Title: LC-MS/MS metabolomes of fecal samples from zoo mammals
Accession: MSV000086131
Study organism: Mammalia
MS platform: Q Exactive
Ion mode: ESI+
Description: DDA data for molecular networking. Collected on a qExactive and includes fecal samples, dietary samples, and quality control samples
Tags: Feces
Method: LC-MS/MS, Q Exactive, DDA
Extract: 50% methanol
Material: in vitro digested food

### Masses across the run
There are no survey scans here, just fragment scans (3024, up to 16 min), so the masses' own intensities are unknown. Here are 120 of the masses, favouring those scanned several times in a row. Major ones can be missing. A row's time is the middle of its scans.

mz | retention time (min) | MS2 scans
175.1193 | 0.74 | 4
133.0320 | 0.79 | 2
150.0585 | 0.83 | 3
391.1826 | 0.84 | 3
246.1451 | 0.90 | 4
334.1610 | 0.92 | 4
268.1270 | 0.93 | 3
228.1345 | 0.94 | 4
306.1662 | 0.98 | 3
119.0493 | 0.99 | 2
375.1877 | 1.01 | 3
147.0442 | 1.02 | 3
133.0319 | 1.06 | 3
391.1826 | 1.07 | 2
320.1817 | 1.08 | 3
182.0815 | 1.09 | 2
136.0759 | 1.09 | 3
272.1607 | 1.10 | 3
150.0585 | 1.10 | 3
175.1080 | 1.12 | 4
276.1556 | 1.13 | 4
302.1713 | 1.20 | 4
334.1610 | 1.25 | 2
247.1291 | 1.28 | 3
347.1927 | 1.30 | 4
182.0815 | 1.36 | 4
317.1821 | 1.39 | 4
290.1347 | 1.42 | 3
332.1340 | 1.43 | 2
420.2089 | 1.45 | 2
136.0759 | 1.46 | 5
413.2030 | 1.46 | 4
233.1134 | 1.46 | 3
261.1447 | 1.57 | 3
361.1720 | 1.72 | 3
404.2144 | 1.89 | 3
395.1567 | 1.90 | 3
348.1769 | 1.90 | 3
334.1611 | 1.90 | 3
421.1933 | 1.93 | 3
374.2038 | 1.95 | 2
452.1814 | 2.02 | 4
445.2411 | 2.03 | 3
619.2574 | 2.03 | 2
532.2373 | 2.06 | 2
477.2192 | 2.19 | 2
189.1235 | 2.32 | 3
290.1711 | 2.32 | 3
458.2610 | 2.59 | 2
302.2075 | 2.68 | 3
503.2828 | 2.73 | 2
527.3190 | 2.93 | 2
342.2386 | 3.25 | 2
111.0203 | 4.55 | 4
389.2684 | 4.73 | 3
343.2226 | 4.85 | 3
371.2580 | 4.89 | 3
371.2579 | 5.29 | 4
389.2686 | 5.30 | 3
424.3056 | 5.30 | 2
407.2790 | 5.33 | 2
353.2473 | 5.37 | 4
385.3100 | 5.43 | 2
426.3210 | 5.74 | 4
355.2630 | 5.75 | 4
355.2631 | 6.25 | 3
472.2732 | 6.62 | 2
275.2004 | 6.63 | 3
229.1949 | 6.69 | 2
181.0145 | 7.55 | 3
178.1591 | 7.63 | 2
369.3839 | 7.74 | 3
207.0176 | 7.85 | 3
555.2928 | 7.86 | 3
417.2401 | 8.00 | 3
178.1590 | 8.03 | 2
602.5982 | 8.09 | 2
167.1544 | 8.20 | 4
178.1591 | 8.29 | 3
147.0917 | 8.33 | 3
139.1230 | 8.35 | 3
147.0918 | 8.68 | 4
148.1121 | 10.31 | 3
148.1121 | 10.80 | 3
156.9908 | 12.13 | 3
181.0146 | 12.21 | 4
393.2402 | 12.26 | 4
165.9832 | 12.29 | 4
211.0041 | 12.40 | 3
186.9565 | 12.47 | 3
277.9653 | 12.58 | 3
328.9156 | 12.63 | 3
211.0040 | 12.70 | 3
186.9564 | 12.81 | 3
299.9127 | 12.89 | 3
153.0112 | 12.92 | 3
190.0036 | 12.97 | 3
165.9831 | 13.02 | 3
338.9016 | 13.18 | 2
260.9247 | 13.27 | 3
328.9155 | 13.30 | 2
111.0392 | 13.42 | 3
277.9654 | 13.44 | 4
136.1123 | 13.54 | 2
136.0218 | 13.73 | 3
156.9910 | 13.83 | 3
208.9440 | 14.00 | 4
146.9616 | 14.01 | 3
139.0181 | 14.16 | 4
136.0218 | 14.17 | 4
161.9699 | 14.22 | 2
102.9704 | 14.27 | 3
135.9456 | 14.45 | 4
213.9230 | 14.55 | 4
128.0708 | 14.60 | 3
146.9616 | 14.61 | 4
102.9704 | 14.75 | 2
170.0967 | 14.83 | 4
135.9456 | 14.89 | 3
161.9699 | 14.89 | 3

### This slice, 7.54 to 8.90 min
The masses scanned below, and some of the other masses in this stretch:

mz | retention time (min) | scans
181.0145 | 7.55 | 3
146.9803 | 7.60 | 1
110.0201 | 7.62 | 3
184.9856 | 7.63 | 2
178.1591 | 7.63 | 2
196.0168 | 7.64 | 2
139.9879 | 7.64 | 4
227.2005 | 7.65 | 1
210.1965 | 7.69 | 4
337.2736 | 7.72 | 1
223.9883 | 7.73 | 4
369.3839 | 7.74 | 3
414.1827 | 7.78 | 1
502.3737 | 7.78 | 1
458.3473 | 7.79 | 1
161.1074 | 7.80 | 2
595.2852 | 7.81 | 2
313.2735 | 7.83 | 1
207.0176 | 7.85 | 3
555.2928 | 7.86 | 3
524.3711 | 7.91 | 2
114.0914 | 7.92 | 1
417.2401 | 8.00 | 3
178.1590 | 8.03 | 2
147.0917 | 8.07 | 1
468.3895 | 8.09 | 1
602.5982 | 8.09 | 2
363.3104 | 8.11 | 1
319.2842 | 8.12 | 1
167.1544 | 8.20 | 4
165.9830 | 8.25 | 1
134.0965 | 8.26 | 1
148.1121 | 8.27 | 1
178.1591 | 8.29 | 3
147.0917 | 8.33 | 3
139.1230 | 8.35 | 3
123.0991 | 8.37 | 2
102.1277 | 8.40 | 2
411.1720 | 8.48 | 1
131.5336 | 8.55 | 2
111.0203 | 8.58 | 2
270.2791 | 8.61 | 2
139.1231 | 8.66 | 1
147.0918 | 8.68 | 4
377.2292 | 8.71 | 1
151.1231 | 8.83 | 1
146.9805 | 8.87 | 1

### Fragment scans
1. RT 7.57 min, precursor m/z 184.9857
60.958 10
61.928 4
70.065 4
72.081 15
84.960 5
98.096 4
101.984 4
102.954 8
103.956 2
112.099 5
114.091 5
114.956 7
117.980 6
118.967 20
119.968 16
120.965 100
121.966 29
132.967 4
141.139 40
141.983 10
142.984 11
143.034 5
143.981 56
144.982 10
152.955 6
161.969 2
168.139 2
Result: Reads as inorganic or metal-containing ion. (p = 0.80)

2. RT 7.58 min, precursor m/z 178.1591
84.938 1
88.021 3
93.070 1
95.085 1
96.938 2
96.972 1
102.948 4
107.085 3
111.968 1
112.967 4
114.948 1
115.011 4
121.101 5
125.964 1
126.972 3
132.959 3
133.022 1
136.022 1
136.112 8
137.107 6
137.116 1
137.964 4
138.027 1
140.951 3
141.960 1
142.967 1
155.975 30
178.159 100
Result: Best ion formula, uncertain: C12H20N+. This ion alone may not settle the call.

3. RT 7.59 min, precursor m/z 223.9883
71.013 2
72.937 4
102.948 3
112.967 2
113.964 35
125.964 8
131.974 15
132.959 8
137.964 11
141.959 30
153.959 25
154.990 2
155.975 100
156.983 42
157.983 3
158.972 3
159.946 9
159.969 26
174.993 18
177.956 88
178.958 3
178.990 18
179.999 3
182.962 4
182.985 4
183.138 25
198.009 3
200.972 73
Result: Reads as inorganic or metal-containing ion. (p = 0.80)

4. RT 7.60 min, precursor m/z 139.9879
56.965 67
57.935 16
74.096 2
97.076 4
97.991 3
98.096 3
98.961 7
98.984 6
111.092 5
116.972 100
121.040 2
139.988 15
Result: Reads as inorganic or metal-containing ion. (p = 0.80)

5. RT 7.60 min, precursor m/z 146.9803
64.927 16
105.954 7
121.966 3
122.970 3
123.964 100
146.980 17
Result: Reads as magnesium adduct ion (MgC2H4N2O2Cl+). (p = 0.69)

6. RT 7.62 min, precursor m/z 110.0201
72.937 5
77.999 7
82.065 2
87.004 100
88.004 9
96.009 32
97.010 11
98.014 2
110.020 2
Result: Reads as inorganic or metal-containing ion. (p = 0.92)

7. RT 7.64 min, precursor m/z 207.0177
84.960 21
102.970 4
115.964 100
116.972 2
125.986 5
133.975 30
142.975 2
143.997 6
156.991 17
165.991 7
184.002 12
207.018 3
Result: Reads as inorganic or metal-containing ion. This scan alone may not settle the call. (p = 0.78)

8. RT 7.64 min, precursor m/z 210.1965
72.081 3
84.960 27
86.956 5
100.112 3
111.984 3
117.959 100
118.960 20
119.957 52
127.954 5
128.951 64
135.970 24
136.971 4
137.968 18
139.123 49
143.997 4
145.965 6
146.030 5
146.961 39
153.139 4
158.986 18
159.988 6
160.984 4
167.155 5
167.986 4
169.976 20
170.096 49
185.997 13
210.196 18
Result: Best ion formula, uncertain: C12H24N3+. This spectrum alone may not be enough to confirm it. Some main peaks are unassigned, so the spectrum may be mixed.

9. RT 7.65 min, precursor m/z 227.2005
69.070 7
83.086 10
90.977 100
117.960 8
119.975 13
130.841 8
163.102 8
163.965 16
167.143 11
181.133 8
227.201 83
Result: Ion formula C14H27O2+; adduct and structure open. This scan alone may not settle the call.

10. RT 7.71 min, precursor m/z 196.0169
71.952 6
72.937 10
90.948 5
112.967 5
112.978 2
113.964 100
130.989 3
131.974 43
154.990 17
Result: Reads as inorganic or metal-containing ion. (p = 0.80)

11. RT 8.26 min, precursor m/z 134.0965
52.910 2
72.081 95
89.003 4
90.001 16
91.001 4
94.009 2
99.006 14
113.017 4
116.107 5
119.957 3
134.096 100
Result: Best ion formula, uncertain: C9H12N+.

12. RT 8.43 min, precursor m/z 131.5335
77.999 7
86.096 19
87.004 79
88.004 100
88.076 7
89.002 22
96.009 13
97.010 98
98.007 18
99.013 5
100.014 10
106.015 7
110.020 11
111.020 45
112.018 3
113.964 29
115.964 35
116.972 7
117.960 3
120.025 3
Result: Not annotated.

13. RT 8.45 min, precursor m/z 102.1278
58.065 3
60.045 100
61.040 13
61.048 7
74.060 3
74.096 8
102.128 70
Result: Ion formula C6H16N+; adduct and structure open. Some main peaks are unassigned, so the spectrum may be mixed.

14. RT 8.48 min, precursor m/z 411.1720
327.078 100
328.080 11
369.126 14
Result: C24H28O4P+; most likely C24H27O4P as [M+H]+. No structure assigned. (p = 1.00). Class: Organic phosphoric acids and derivatives.
Fragment ions: 369.126 C21H22O4P+ loss of C3H6 | 327.078 C18H16O4P+ loss of C6H12
Chance of each structure for C24H27O4P [M+H]+: Bis(2-isopropylphenyl) phenyl phosphate, CC(C)c1ccccc1OP(=O)(Oc1ccccc1)Oc1ccccc1C(C)C, p=0.18 | other, p=0.82

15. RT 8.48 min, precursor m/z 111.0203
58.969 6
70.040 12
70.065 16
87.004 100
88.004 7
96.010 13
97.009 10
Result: No annotation.

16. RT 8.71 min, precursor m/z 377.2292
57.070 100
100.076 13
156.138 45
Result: Candidate ion formulas, none certain: C17H33N2O7+ 0.14. Low-mass fragments fit 156.138 C9H18NO+, 100.076 C5H10NO+, 57.070 C4H9+.

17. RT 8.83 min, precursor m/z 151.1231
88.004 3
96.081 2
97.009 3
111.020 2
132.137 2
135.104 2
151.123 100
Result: Best ion formula, uncertain: C9H15N2+. This scan alone may not settle the call.

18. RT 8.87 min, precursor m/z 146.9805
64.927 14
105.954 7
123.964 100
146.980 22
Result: Reads as magnesium adduct ion (MgC2H4N2O2Cl+). (p = 0.69)

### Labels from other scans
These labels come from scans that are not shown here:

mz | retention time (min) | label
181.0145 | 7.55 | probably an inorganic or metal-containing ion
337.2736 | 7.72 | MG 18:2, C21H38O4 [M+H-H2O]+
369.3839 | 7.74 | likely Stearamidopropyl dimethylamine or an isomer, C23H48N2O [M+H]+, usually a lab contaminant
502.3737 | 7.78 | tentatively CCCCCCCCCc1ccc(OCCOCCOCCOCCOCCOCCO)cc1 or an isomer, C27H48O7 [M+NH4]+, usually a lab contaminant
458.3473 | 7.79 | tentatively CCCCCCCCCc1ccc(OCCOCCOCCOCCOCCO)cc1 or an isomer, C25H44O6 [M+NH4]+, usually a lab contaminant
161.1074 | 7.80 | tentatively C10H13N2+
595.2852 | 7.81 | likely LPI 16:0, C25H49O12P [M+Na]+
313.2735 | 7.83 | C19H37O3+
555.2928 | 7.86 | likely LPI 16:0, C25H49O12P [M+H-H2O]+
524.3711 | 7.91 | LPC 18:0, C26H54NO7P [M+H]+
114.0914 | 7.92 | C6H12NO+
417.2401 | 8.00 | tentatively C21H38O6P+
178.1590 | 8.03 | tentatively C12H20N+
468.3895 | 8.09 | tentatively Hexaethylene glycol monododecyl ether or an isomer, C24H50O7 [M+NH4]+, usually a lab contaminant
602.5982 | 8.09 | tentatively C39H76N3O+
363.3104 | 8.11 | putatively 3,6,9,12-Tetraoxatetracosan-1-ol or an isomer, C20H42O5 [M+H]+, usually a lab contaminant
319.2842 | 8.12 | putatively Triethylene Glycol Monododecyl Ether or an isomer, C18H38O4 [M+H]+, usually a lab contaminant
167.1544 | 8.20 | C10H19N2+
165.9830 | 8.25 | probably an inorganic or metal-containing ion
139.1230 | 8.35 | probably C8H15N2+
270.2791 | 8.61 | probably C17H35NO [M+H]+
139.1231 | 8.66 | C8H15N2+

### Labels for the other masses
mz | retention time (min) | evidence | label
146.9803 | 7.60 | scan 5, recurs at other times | probably a magnesium adduct ion (perhaps background, or a peak's tail)
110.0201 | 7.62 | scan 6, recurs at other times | probably an inorganic or metal-containing ion (perhaps background, or a peak's tail)
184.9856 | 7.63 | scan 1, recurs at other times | probably an inorganic or metal-containing ion (perhaps background, or a peak's tail)
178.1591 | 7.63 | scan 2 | tentatively C12H20N+
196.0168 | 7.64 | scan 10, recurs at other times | probably an inorganic or metal-containing ion (perhaps background, or a peak's tail)
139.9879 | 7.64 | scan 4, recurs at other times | probably an inorganic or metal-containing ion (perhaps background, or a peak's tail)
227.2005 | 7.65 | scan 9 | probably C14H27O2+
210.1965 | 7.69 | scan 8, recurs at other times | tentatively C12H24N3+ (the spectrum may be mixed) (perhaps background, or a peak's tail)
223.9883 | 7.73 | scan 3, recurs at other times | probably an inorganic or metal-containing ion (perhaps background, or a peak's tail)
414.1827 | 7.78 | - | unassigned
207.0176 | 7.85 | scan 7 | probably an inorganic or metal-containing ion
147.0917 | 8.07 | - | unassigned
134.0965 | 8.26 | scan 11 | tentatively C9H12N+
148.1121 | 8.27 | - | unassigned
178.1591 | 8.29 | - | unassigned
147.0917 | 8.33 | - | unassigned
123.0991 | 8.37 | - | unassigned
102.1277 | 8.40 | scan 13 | probably C6H16N+ (the spectrum may be mixed)
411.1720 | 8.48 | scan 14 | probably C24H27O4P [M+H]+
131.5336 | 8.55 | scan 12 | unassigned
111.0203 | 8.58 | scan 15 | unassigned
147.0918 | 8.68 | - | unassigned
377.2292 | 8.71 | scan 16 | unassigned
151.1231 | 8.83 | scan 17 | tentatively C9H15N2+
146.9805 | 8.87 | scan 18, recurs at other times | probably a magnesium adduct ion (perhaps background, or a peak's tail)